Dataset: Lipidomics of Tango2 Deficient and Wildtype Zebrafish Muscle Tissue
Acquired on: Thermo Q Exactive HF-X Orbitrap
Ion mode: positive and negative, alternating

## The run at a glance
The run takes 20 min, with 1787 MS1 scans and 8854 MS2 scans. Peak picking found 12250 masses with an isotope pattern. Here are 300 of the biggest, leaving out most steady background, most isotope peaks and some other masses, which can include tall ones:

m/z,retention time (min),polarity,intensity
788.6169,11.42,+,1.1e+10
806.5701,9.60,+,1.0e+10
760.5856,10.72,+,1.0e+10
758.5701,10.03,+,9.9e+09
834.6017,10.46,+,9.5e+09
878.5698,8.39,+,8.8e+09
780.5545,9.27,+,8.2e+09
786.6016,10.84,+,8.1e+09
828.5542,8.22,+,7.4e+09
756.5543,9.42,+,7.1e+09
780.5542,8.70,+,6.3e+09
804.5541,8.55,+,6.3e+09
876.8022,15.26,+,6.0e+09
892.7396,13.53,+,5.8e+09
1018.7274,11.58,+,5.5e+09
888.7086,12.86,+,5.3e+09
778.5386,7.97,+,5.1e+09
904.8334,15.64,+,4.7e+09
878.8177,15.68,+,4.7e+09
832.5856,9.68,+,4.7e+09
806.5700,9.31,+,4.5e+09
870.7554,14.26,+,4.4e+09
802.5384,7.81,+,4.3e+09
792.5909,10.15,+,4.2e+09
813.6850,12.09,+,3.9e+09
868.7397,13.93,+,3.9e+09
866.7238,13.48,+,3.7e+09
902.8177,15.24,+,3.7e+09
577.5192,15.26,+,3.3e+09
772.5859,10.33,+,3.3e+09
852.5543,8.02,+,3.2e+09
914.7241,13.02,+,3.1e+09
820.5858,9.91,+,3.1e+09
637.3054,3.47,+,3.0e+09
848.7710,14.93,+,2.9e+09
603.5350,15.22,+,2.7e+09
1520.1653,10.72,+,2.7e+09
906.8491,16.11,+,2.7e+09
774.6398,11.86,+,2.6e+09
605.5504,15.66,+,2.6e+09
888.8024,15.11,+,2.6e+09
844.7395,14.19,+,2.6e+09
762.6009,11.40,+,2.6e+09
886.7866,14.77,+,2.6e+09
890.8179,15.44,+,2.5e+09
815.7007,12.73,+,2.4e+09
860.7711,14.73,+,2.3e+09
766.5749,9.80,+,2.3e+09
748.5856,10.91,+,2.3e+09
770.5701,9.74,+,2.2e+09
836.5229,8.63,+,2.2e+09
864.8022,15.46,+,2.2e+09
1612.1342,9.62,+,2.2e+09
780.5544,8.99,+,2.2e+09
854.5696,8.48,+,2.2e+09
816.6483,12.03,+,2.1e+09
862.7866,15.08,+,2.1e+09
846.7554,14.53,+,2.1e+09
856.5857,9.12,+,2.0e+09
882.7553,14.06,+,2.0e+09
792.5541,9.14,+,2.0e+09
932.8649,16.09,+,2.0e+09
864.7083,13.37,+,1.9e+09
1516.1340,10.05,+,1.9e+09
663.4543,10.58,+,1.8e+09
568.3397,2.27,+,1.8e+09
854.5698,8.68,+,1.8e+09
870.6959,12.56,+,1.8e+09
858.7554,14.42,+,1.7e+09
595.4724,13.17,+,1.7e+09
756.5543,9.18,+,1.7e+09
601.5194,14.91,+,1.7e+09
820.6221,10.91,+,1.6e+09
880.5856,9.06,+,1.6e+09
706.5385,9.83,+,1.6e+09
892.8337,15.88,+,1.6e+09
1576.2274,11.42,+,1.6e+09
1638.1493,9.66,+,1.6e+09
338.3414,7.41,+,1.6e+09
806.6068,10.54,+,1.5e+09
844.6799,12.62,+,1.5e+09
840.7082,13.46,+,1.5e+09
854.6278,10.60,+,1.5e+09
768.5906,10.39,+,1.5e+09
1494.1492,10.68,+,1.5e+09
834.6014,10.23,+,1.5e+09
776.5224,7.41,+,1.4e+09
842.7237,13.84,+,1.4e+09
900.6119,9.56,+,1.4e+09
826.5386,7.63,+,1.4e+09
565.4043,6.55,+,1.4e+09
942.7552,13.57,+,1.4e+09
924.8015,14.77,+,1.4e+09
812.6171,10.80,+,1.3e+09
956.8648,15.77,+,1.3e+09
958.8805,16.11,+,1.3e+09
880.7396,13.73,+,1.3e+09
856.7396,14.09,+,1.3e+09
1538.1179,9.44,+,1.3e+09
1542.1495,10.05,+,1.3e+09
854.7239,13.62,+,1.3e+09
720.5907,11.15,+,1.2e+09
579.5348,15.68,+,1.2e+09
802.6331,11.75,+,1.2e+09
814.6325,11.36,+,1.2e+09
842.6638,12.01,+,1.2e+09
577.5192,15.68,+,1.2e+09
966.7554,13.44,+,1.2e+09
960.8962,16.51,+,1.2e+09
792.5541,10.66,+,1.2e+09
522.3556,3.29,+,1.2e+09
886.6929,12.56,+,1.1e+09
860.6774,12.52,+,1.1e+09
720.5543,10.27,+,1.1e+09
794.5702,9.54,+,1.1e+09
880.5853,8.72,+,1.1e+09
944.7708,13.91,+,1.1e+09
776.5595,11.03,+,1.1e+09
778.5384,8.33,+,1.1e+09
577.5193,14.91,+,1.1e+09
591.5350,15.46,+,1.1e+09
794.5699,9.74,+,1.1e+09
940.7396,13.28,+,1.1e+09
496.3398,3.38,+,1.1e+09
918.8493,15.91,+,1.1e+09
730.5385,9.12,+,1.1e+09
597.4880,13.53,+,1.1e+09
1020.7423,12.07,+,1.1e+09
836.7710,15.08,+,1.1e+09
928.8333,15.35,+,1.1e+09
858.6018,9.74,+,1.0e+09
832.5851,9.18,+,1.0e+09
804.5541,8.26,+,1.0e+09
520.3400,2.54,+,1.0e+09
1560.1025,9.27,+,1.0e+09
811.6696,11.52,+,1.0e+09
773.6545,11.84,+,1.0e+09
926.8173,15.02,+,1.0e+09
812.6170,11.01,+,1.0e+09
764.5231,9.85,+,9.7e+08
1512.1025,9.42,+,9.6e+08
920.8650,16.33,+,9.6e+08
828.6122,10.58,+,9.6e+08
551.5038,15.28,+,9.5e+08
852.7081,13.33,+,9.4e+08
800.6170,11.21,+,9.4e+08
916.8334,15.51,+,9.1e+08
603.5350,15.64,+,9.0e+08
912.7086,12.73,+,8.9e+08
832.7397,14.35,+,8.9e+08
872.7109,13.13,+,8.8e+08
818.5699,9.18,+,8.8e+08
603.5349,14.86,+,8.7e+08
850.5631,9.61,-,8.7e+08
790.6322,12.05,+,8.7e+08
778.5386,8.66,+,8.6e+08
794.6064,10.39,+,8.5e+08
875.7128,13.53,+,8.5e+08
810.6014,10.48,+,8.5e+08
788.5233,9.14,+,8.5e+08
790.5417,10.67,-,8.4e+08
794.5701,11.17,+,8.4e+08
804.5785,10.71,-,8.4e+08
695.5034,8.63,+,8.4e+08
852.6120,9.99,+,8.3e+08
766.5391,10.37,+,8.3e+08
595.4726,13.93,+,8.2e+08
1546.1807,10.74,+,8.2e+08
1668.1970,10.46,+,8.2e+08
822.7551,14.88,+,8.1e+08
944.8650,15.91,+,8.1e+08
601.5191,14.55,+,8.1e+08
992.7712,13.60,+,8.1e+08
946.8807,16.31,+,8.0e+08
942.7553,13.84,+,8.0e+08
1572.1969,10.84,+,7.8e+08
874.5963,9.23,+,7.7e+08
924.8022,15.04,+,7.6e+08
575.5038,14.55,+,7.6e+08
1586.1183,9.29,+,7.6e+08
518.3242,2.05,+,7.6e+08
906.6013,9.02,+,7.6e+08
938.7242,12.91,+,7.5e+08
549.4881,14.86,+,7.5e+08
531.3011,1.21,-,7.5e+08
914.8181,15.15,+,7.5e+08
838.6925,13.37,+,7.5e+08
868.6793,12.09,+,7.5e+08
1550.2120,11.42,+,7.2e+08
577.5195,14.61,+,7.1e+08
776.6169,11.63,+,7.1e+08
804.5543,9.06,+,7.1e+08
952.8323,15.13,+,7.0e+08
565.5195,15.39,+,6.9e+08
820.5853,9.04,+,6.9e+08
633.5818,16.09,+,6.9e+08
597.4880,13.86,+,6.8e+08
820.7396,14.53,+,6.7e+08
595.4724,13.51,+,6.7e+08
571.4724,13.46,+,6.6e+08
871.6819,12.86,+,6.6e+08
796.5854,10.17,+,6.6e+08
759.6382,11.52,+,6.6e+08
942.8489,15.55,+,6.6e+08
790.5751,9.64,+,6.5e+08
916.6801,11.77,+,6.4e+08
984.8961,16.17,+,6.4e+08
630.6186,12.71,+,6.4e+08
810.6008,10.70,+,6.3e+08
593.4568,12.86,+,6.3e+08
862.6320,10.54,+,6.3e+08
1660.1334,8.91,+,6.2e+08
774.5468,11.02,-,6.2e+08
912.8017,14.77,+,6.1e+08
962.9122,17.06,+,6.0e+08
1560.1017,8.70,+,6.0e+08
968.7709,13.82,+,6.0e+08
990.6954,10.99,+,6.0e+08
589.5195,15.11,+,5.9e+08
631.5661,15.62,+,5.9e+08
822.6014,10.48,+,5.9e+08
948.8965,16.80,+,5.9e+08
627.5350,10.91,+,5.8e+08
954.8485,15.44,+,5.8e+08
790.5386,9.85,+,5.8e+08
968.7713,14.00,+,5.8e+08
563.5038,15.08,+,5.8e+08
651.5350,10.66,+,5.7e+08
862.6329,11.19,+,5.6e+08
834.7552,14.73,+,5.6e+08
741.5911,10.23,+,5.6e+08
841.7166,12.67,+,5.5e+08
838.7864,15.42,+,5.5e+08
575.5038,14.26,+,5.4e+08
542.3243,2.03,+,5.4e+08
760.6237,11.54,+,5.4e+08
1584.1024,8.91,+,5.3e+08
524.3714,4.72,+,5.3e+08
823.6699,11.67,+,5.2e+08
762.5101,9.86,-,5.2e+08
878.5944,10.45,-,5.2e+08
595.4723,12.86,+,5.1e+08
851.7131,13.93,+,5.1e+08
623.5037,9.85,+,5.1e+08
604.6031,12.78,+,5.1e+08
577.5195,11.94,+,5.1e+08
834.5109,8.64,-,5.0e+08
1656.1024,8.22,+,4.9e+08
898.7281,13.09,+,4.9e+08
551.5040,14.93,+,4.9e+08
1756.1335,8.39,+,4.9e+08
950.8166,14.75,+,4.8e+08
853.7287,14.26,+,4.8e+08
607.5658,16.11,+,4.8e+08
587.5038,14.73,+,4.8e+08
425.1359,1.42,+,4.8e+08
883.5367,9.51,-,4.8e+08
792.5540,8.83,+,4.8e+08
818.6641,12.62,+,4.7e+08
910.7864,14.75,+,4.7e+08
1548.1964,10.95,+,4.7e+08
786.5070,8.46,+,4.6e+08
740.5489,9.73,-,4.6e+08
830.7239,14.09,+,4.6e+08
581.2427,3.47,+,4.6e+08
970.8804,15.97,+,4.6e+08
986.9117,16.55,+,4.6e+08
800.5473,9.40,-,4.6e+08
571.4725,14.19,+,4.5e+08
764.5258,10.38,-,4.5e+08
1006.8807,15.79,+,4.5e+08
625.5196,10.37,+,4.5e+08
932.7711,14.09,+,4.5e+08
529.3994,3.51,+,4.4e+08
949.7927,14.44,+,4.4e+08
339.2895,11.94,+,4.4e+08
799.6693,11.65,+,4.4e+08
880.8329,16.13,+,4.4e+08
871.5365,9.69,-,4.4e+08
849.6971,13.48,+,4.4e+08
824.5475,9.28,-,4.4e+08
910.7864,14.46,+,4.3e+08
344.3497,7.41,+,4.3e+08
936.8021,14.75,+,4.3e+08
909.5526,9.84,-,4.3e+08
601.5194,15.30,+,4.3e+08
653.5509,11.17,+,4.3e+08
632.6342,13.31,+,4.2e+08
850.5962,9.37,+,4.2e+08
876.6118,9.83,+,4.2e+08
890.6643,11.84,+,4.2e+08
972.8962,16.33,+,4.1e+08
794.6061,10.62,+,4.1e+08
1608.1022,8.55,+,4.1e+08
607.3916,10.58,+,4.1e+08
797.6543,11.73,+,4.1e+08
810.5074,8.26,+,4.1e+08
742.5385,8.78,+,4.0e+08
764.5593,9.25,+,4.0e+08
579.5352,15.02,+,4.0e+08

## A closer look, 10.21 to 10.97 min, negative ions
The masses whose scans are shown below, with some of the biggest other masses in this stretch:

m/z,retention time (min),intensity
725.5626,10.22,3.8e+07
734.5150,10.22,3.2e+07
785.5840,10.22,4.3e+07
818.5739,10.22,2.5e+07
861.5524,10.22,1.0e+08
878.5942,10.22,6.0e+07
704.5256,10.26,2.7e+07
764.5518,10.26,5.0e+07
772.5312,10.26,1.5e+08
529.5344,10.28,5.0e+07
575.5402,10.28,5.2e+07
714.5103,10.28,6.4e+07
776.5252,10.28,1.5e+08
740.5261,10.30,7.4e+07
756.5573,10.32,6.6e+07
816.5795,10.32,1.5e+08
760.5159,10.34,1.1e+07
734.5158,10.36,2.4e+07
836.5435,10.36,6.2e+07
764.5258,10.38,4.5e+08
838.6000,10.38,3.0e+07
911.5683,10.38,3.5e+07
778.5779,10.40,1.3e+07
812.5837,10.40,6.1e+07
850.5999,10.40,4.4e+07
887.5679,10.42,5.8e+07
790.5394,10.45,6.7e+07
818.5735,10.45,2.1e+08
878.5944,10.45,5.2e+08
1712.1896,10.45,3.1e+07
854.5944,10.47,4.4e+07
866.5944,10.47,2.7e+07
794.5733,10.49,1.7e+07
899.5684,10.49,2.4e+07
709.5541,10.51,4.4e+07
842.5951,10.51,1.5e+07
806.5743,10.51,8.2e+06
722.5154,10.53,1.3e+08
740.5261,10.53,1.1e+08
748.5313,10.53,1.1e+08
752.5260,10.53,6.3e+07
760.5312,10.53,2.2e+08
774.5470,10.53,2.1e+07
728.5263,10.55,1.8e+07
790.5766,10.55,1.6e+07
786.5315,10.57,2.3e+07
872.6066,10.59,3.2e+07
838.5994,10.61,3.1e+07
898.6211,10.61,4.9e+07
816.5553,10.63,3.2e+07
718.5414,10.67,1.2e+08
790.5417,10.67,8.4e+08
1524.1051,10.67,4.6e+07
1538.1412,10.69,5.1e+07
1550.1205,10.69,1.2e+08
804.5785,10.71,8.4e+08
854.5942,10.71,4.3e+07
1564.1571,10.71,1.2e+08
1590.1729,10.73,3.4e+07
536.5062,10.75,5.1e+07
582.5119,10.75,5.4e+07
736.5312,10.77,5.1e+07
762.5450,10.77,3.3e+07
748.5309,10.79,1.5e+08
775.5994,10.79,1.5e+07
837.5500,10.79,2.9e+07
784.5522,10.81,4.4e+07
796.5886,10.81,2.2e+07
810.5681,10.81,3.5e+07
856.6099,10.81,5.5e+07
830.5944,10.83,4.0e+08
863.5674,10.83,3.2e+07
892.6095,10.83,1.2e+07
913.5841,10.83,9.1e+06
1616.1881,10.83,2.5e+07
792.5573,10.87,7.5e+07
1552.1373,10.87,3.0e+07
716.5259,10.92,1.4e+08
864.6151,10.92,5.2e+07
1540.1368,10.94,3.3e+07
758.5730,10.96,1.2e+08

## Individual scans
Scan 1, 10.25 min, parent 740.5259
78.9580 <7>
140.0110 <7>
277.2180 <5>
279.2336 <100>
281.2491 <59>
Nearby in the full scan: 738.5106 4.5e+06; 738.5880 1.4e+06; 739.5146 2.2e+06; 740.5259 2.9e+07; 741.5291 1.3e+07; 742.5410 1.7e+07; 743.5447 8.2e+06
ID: phosphatidylethanolamine; PE 18:1_18:2; C41H76NO8P; [M-H]-. Chain lengths come from the fragments; sn-positions and double-bond positions are open.
Assigned peaks:
  281.2491 C18H33O2-
  279.2336 C18H31O2-
  277.2180 C18H29O2-

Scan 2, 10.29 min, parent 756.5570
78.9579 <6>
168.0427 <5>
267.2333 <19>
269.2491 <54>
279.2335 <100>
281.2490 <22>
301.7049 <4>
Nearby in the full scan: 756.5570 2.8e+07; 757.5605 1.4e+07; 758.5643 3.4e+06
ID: Likely formula C42H80NO8P ([M-H]-, ion C42H79NO8P-). Estimated probability 0.99. Class: Glycerophospholipids.
Assigned peaks:
  281.2490 C18H33O2-
  279.2335 C18H31O2-
  269.2491 C17H33O2-
  267.2333 C17H31O2-

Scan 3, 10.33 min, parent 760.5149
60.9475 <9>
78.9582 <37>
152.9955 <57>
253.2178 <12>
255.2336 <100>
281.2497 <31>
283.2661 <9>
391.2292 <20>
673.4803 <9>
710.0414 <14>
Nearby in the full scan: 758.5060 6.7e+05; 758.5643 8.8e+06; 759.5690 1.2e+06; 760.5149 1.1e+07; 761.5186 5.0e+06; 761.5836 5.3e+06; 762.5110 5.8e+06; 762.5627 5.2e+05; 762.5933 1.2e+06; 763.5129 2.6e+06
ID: Lipid: PS 16:0_18:1 (C40H76NO10P, [M-H]-).
Assigned peaks:
  391.2292 C26H31O3-
  283.2661 C18H35O2-
  281.2497 C18H33O2-
  255.2336 C16H31O2-
  253.2178 C16H29O2-

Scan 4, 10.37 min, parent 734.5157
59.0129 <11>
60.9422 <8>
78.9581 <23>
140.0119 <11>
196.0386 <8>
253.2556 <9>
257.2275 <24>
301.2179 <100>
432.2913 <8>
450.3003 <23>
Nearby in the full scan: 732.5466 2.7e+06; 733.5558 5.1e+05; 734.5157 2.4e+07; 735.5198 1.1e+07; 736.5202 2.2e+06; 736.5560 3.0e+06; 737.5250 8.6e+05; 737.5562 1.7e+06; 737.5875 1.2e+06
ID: Ion formula probably C42H73NO7P-.
Assigned peaks:
  450.3003 C22H45NO6P-
  432.2913 C22H43NO5P-
  301.2179 C20H29O2-
  253.2556 C17H33O-
  196.0386 C5H11NO5P-
  140.0119 C2H7NO4P-

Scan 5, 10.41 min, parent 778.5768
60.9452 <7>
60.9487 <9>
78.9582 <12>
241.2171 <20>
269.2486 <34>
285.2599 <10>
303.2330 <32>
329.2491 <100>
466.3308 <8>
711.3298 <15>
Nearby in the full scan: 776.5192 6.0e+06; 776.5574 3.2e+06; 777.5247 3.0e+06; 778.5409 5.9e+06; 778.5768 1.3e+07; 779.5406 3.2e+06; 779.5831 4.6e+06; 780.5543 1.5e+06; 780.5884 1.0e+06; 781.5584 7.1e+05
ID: Likely formula C45H82NO7P ([M-H]-, ion C45H81NO7P-).

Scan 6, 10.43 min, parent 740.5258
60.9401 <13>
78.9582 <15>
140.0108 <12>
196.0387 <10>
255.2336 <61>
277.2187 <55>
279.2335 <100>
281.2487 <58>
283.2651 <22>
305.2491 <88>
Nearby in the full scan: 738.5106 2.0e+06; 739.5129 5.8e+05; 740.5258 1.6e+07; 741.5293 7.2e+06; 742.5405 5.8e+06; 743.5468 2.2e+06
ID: PE 36:3, C41H76NO8P, [M-H]-; phosphatidylethanolamine by its class-specific fragments. Sum composition; the individual chains are not resolved.
Assigned peaks:
  305.2491 C20H33O2-
  283.2651 C18H35O2-
  279.2335 C18H31O2-
  277.2187 C18H29O2-
  255.2336 C16H31O2-
  196.0387 C5H11NO5P-

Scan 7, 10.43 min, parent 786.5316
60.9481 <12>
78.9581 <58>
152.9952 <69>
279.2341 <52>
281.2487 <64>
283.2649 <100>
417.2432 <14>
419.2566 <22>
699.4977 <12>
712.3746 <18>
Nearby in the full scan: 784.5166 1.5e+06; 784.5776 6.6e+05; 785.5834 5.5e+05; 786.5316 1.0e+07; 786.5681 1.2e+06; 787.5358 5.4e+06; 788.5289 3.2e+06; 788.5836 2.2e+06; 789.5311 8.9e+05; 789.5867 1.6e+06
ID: PS 36:2, C42H78NO10P, [M-H]-; phosphatidylserine by its class-specific fragments.
Assigned peaks:
  699.4977 C39H72O8P- (C3H5NO2 lost)
  417.2432 C21H38O6P-
  283.2649 C18H35O2-
  279.2341 C18H31O2-

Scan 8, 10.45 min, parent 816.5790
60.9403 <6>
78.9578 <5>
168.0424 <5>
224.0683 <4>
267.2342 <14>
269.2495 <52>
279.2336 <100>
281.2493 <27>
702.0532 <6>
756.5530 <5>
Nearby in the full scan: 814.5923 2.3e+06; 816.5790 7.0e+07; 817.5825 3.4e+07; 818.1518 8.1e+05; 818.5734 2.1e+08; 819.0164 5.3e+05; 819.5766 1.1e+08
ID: Ion formula probably C44H83NO10P-.
Assigned peaks:
  281.2493 C18H33O2-
  279.2336 C18H31O2-
  269.2495 C17H33O2-
  267.2342 C17H31O2-

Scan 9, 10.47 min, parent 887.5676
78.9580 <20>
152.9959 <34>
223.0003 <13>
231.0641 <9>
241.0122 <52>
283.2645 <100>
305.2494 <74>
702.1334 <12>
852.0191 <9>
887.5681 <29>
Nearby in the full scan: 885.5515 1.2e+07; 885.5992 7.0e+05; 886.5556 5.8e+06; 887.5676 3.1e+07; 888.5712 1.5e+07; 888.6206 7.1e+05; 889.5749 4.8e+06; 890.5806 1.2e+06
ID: [M-H]- of PI 18:0_20:3, C47H85O13P (rule-based lipid annotation).
Assigned peaks:
  887.5681 precursor
  305.2494 C20H33O2-
  283.2645 C18H35O2-
  241.0122 C6H10O8P-
  231.0641 C6H16O7P-
  152.9959 C3H6O5P-

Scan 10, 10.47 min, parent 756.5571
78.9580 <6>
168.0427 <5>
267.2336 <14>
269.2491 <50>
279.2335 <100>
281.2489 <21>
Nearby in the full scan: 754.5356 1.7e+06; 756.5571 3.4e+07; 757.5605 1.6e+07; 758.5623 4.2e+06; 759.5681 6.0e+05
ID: Ion formula C42H79NO8P-; adduct and structure open. Estimated probability 0.99. Class: Glycerophospholipids.
Assigned peaks:
  281.2489 C18H33O2-
  279.2335 C18H31O2-
  269.2491 C17H33O2-
  267.2336 C17H31O2-

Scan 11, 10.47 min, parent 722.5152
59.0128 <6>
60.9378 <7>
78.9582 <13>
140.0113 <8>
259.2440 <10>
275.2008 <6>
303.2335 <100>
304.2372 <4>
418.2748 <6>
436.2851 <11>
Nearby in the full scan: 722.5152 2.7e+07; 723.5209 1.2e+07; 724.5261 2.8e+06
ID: Likely formula C41H74NO7P ([M-H]-, ion C41H73NO7P-). Estimated probability 0.98. Class: Glycerophospholipids.
Assigned peaks:
  436.2851 C21H43NO6P-
  418.2748 C21H41NO5P-
  303.2335 C20H31O2-
  259.2440 C19H31-

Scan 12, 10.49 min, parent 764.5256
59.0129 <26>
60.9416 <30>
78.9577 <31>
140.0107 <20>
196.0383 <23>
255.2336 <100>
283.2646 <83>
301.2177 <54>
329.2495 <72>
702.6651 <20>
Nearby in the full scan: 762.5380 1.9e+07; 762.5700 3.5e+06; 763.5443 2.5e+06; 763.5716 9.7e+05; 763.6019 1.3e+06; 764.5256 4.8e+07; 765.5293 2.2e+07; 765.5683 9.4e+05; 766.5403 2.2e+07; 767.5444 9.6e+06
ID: PE 38:5, C43H76NO8P, [M-H]-; phosphatidylethanolamine by its class-specific fragments. Only the total of carbons and double bonds is known.
Assigned peaks:
  329.2495 C22H33O2-
  301.2177 C20H29O2-
  283.2646 C18H35O2-
  255.2336 C16H31O2-
  196.0383 C5H11NO5P-

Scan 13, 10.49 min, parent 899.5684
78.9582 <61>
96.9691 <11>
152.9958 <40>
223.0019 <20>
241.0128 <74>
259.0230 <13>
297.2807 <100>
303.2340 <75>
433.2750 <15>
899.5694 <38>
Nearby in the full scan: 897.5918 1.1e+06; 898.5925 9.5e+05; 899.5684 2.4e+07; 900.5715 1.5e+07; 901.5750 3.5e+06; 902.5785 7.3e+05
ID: Level 3: PI 19:0_20:4 | C48H85O13P | [M-H]-. Double-bond positions are not determined.
Assigned peaks:
  899.5694 precursor
  433.2750 C22H42O6P-
  303.2340 C20H31O2-
  297.2807 C19H37O2-
  259.0230 C6H12O9P-
  241.0128 C6H10O8P-
  223.0019 C6H8O7P-
  152.9958 C3H6O5P-
  96.9691 H2O4P-

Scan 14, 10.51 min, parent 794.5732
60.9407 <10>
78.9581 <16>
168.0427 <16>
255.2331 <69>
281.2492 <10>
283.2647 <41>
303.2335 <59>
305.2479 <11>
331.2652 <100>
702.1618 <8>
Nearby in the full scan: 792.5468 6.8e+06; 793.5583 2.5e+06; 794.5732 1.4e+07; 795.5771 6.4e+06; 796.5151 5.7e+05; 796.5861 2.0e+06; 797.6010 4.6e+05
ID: Likely formula C45H82NO8P ([M-H]-, ion C45H81NO8P-). Estimated probability 0.97. Class: Glycerophospholipids.
Assigned peaks:
  331.2652 C22H35O2-
  303.2335 C20H31O2-
  283.2647 C18H35O2-
  281.2492 C18H33O2-
  255.2331 C16H31O2-
  168.0427 C8H8O4-•
Chance of each structure for C45H82NO8P [M-H]-:
  PE-NMe2(16:0/22:4(7Z,10Z,13Z,16Z)), CCCCCC=CCC=CCC=CCC=CCCCCCC(=O)OC(COC(=O)CCCCCCCCCCCCCCC)COP(=O)(O)OCCN(C)C 17%
  PE-NMe2(22:4(7Z,10Z,13Z,16Z)/16:0), CCCCCC=CCC=CCC=CCC=CCCCCCC(=O)OCC(COP(=O)(O)OCCN(C)C)OC(=O)CCCCCCCCCCCCCCC 11%
  PE-NMe2(20:3(8Z,11Z,14Z)/18:1(9Z)), CCCCCC=CCC=CCC=CCCCCCCC(=O)OCC(COP(=O)(O)OCCN(C)C)OC(=O)CCCCCCCC=CCCCCCCCC 5%
  none of these 67%

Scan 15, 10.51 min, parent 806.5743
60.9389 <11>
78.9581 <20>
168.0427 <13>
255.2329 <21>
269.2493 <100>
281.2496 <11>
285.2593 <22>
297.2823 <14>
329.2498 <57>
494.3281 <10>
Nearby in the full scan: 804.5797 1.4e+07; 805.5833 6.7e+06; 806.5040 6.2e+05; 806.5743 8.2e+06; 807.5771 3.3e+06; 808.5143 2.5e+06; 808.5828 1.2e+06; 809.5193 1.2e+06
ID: Tentatively the lipid PC 34:1 (C42H82NO8P, [M+HCOO]-). The selected precursor is its M+2 isotope peak. Estimated probability 0.63.

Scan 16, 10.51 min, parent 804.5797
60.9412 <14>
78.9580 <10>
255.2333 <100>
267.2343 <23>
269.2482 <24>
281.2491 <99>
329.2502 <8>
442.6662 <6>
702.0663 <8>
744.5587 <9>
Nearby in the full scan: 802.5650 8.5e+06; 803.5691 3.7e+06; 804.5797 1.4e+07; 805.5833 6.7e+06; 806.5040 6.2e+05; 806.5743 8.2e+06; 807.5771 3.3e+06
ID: phosphatidylcholine; PC 16:0_18:1; C42H82NO8P; [M+HCOO]-.
Assigned peaks:
  744.5587 C41H79NO8P- (C2H4O2 lost)
  329.2502 C22H33O2-
  281.2491 C18H33O2-
  267.2343 C17H31O2-
  255.2333 C16H31O2-

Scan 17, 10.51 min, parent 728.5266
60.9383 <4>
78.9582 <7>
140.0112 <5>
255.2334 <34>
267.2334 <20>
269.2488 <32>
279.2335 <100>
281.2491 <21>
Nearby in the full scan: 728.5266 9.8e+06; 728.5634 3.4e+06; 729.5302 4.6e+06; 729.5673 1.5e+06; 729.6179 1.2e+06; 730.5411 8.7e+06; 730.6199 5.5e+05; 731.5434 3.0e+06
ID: Fragments are those of a phosphatidylethanolamine. Mass fits PE 35:2, C40H76NO8P, as [M-H]-.
Assigned peaks:
  281.2491 C18H33O2-
  279.2335 C18H31O2-
  269.2488 C17H33O2-
  267.2334 C17H31O2-
  255.2334 C16H31O2-

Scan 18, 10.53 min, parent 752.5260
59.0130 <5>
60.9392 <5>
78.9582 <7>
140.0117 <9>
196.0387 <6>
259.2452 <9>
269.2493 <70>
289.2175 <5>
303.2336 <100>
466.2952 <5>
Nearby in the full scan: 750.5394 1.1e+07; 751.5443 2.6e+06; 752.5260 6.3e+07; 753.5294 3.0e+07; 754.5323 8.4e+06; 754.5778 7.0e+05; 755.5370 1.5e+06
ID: Fragments are those of a phosphatidylethanolamine. Mass fits PE 17:0_20:4, C42H76NO8P, as [M-H]-. Chain lengths come from the fragments; sn-positions and double-bond positions are open.
Assigned peaks:
  466.2952 C22H45NO7P-
  303.2336 C20H31O2-
  289.2175 C19H29O2-
  269.2493 C17H33O2-
  259.2452 C19H31-
  196.0387 C5H11NO5P-
  140.0117 C2H7NO4P-

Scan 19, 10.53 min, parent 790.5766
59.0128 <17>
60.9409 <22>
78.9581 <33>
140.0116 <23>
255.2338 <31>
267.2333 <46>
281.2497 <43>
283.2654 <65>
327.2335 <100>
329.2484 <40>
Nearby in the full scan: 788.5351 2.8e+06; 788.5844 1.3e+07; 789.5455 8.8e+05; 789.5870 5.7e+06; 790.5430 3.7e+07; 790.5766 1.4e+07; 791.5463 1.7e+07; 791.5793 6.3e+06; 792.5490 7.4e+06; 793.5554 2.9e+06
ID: Tentatively the lipid PC O-38:6 (C46H82NO7P, [M-H]-). Estimated probability 0.57. The spectrum may be mixed.
Assigned peaks:
  327.2335 C22H31O2-
  283.2654 C18H35O2-
  281.2497 C18H33O2-
  267.2333 C17H31O2-
  255.2338 C16H31O2-
  140.0116 C2H7NO4P-

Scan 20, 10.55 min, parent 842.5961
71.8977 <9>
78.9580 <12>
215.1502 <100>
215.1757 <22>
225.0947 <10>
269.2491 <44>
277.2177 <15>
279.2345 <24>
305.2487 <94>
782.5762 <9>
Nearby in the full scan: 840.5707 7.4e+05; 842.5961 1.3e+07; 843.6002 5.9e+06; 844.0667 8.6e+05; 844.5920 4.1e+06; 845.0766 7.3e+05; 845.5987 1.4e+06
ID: phosphatidylcholine; PC 17:0_20:3; C45H84NO8P; [M+HCOO]-. Double-bond positions are not determined.
Assigned peaks:
  782.5762 C44H81NO8P- (C2H4O2 lost)
  279.2345 C18H31O2-
  277.2177 C18H29O2-
  269.2491 C17H33O2-

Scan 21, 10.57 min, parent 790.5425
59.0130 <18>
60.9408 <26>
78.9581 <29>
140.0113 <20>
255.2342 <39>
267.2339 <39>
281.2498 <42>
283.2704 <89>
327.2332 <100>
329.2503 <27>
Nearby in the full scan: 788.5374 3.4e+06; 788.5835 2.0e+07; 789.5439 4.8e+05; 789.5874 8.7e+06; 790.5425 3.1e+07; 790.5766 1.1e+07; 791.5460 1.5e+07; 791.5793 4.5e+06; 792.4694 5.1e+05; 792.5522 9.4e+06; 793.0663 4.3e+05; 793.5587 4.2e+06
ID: phosphatidylethanolamine; PE 18:1_22:5; C45H78NO8P; [M-H]-.
Assigned peaks:
  329.2503 C22H33O2-
  281.2498 C18H33O2-
  267.2339 C17H31O2-
  255.2342 C16H31O2-
  140.0113 C6H4O4-•

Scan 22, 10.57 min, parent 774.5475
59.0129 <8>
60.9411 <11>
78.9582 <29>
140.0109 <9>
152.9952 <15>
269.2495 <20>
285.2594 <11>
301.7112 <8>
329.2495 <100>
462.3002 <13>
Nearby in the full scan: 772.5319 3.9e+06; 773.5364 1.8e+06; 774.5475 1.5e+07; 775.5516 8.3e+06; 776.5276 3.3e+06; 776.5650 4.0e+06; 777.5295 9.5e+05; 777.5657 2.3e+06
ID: Lipid PE O-40:7 (C45H78NO7P, [M-H]-); chains and positions are not fixed. Estimated probability 0.90.
Assigned peaks:
  462.3002 C23H45NO6P-
  329.2495 C22H33O2-
  285.2594 C21H33-
  269.2495 C17H33O2-

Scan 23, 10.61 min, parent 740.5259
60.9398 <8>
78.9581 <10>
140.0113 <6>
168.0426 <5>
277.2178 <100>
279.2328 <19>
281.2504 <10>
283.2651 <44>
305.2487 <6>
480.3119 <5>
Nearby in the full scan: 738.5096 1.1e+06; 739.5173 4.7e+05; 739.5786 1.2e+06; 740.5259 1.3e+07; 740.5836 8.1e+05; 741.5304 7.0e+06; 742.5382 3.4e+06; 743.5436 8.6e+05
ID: [M-H]- of PE 18:0_18:3, C41H76NO8P (rule-based lipid annotation).
Assigned peaks:
  480.3119 C23H47NO7P-
  283.2651 C18H35O2-
  281.2504 C18H33O2-
  277.2178 C18H29O2-

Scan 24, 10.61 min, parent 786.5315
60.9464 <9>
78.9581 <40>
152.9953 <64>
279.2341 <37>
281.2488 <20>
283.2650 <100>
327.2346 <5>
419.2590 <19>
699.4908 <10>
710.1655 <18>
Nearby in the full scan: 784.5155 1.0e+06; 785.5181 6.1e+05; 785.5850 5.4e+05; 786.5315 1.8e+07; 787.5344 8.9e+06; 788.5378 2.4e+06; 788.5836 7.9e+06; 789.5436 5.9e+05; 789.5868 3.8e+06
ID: Ion formula C42H77NO10P-; adduct and structure open. Estimated probability 1.00. Class: Glycerophospholipids.
Assigned peaks:
  419.2590 C21H40O6P-
  327.2346 C22H31O2-
  283.2650 C18H35O2-
  281.2488 C18H33O2-
  279.2341 C18H31O2-

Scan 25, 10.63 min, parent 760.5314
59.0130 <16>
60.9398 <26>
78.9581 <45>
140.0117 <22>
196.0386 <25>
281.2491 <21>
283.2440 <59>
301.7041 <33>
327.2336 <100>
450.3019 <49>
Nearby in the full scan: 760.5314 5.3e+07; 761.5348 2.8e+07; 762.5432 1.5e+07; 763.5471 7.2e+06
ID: Likely formula C44H76NO7P ([M-H]-, ion C44H75NO7P-). Estimated probability 0.95.
Assigned peaks:
  327.2336 C22H31O2-
  283.2440 C21H31-
  281.2491 C18H33O2-
  196.0386 C5H11NO5P-
  140.0117 C2H7NO4P-

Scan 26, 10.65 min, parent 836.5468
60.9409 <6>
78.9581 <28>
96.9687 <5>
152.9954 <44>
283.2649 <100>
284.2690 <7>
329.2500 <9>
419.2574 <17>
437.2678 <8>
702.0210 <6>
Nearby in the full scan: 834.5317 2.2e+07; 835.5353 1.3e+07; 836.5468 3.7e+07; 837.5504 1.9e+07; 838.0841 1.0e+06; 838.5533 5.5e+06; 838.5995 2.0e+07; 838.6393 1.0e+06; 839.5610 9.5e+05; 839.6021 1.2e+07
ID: Level 3: PS 18:0_22:5 | C46H80NO10P | [M-H]-. Chain lengths come from the fragments; sn-positions and double-bond positions are open.
Assigned peaks:
  437.2678 C21H42O7P-
  419.2574 C21H40O6P-
  329.2500 C22H33O2-
  283.2649 C18H35O2-

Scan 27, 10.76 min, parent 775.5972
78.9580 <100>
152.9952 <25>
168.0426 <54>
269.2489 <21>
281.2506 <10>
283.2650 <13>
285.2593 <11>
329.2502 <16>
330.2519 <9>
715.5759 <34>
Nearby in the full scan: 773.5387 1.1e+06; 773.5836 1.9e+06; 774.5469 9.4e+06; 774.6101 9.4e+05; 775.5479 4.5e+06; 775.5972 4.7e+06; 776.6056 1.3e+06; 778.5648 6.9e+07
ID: SM 36:1;O2, C41H83N2O6P, [M+HCOO]-; sphingomyelin by its class-specific fragments. Sum composition; the individual chains are not resolved.
Assigned peaks:
  329.2502 C22H33O2-
  285.2593 C21H33-
  283.2650 C18H35O2-
  281.2506 C18H33O2-
  269.2489 C17H33O2-
  168.0426 C8H8O4-•

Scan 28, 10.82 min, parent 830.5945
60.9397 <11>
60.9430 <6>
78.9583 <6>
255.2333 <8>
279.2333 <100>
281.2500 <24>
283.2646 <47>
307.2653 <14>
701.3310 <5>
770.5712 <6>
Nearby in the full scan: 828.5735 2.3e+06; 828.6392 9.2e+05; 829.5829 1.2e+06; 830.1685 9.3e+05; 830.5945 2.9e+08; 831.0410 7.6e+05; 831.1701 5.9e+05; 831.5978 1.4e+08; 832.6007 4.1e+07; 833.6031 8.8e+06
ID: [M+HCOO]- of PC 36:2, C44H84NO8P (rule-based lipid annotation).
Assigned peaks:
  770.5712 C43H81NO8P- (C2H4O2 lost)
  307.2653 C20H35O2-
  283.2646 C18H35O2-
  281.2500 C18H33O2-
  279.2333 C18H31O2-
  255.2333 C16H31O2-

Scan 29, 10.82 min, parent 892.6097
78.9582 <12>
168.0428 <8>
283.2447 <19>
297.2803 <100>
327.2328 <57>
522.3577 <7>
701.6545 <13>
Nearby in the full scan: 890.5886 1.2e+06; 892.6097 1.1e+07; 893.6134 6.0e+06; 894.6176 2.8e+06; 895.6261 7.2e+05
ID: Ion formula probably C50H87NO10P-.
Assigned peaks:
  522.3577 C26H53NO7P-
  327.2328 C15H36O5P-
  297.2803 C19H37O2-
  283.2447 C21H31-

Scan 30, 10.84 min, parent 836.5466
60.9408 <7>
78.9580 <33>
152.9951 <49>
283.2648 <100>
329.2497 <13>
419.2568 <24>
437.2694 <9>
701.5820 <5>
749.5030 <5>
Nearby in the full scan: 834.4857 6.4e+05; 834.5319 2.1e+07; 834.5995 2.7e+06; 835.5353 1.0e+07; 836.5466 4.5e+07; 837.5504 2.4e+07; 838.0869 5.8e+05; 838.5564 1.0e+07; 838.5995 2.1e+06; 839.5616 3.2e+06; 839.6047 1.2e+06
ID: Ion formula C46H79NO10P-; adduct and structure open. Estimated probability 1.00.
Assigned peaks:
  437.2694 C21H42O7P-
  329.2497 C22H33O2-
  283.2648 C18H35O2-

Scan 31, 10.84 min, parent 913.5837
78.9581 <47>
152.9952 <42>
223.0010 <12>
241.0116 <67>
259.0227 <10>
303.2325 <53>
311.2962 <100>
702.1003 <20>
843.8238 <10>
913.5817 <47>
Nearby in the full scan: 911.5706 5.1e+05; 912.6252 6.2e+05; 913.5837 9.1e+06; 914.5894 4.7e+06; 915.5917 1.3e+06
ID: The fragments point to phosphatidylinositol: PI 20:0_20:4, C49H87O13P, [M-H]-.
Assigned peaks:
  913.5817 precursor
  311.2962 C20H39O2-
  259.0227 C6H12O9P-

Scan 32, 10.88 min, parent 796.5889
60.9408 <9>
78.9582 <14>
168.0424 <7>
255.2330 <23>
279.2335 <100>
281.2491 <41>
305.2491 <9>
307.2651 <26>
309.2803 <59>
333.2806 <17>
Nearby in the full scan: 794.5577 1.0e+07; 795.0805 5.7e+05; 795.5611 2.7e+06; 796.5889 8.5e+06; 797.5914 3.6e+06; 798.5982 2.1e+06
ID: Likely formula C45H84NO8P ([M-H]-, ion C45H83NO8P-). Estimated probability 0.93. Class: Glycerophospholipids.
Assigned peaks:
  333.2806 C22H37O2-
  309.2803 C20H37O2-
  307.2651 C20H35O2-
  305.2491 C20H33O2-
  281.2491 C18H33O2-
  279.2335 C18H31O2-

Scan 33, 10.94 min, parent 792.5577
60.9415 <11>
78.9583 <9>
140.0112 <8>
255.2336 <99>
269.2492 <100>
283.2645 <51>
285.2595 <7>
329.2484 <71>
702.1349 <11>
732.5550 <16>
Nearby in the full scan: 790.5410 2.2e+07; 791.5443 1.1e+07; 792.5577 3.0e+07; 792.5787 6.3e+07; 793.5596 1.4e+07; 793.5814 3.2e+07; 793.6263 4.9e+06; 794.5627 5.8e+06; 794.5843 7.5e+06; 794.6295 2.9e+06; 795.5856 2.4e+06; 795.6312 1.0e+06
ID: Likely formula C45H80NO8P ([M-H]-, ion C45H79NO8P-). Estimated probability 0.96. Class: Glycerophospholipids.
Assigned peaks:
  285.2595 C21H33-
  283.2645 C18H35O2-
  269.2492 C17H33O2-
  255.2336 C16H31O2-

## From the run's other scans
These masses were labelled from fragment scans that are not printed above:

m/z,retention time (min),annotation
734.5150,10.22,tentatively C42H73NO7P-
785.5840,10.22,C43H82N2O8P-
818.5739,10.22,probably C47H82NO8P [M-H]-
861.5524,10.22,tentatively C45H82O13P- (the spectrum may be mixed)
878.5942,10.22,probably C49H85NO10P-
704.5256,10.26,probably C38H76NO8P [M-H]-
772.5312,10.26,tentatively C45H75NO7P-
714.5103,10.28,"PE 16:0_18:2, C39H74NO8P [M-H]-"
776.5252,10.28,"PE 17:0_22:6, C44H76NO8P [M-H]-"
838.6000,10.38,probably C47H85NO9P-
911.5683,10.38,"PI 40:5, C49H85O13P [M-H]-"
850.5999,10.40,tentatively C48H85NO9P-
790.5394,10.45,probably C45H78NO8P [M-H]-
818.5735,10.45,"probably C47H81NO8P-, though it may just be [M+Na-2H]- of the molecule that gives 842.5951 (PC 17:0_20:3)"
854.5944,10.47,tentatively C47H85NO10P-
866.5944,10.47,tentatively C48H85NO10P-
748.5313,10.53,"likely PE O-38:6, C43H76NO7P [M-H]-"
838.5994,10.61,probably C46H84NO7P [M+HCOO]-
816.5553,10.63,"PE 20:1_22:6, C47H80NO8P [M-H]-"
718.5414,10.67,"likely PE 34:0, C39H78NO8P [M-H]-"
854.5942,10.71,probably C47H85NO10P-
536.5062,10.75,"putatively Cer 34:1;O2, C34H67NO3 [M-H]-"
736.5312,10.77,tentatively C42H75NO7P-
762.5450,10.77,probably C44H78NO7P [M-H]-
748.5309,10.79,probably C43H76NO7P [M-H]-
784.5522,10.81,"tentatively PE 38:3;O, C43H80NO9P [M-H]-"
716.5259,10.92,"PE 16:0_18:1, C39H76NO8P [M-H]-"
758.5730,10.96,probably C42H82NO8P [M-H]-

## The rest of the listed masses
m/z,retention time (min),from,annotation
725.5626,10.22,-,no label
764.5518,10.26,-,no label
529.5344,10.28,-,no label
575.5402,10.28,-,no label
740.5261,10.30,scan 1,"PE 18:1_18:2, C41H76NO8P [M-H]-"
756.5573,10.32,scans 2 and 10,probably C42H80NO8P [M-H]-
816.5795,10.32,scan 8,tentatively C44H83NO10P-
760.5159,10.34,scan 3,"PS 16:0_18:1, C40H76NO10P [M-H]-"
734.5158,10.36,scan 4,tentatively C42H73NO7P-
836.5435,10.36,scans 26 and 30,"PS 18:0_22:5, C46H80NO10P [M-H]-"
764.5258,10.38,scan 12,"PE 38:5, C43H76NO8P [M-H]-"
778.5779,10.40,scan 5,probably C45H82NO7P [M-H]-
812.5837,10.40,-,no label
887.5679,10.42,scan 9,"PI 18:0_20:3, C47H85O13P [M-H]-"
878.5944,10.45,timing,probably [M-H+CH3COONa]- of the molecule that gives 842.5951 (PC 17:0_20:3)
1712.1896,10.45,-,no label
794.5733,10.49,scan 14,probably C45H82NO8P [M-H]-
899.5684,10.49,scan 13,"PI 19:0_20:4, C48H85O13P [M-H]-"
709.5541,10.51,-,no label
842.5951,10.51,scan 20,"PC 17:0_20:3, C45H84NO8P [M+HCOO]-"
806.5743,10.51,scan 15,perhaps an isotope peak of C43H83NO10P-
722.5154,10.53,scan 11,probably C41H74NO7P [M-H]-
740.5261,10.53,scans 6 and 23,"PE 36:3, C41H76NO8P [M-H]-"
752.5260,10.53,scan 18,"PE 17:0_20:4, C42H76NO8P [M-H]-"
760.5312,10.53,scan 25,probably C44H76NO7P [M-H]-
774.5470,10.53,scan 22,"PE O-40:7, C45H78NO7P [M-H]-"
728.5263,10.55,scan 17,"PE 35:2, C40H76NO8P [M-H]-"
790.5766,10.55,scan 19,"tentatively PC O-38:6, C46H82NO7P [M-H]- (the spectrum may be mixed)"
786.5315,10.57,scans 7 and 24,"PS 36:2, C42H78NO10P [M-H]-"
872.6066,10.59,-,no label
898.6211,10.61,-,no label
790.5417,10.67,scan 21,"PE 18:1_22:5, C45H78NO8P [M-H]-"
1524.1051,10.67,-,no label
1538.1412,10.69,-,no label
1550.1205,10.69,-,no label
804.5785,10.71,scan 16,"PC 16:0_18:1, C42H82NO8P [M+HCOO]-"
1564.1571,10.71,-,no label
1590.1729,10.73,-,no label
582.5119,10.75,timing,probably [M+HCOO]- of the molecule that gives 536.5062 (putatively Cer 34:1;O2)
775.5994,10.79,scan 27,"SM 36:1;O2, C41H83N2O6P [M+HCOO]-"
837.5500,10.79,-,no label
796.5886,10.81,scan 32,probably C45H84NO8P [M-H]-
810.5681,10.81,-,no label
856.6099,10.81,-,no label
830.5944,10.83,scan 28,"PC 36:2, C44H84NO8P [M+HCOO]-"
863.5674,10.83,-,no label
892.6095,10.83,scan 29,tentatively C50H87NO10P-
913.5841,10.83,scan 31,"PI 20:0_20:4, C49H87O13P [M-H]-"
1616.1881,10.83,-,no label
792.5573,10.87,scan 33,probably C45H80NO8P [M-H]-
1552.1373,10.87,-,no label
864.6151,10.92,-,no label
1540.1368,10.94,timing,probably [2M+Na-2H]- of the molecule that gives 758.5730 (C42H82NO8P)

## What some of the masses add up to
- At 10.51 min, 2 masses probably come from one molecule, PC 17:0_20:3 (C45H84NO8P): 842.5951 [M+HCOO]- and 878.5944 [M-H+CH3COONa]-.
- At 10.75 min, 2 masses probably come from one molecule, putatively Cer 34:1;O2 (C34H67NO3): 536.5062 [M-H]- and 582.5119 [M+HCOO]-.
- At 10.96 min, 2 masses probably come from one molecule, C42H82NO8P: 758.5730 [M-H]- and 1540.1368 [2M+Na-2H]-.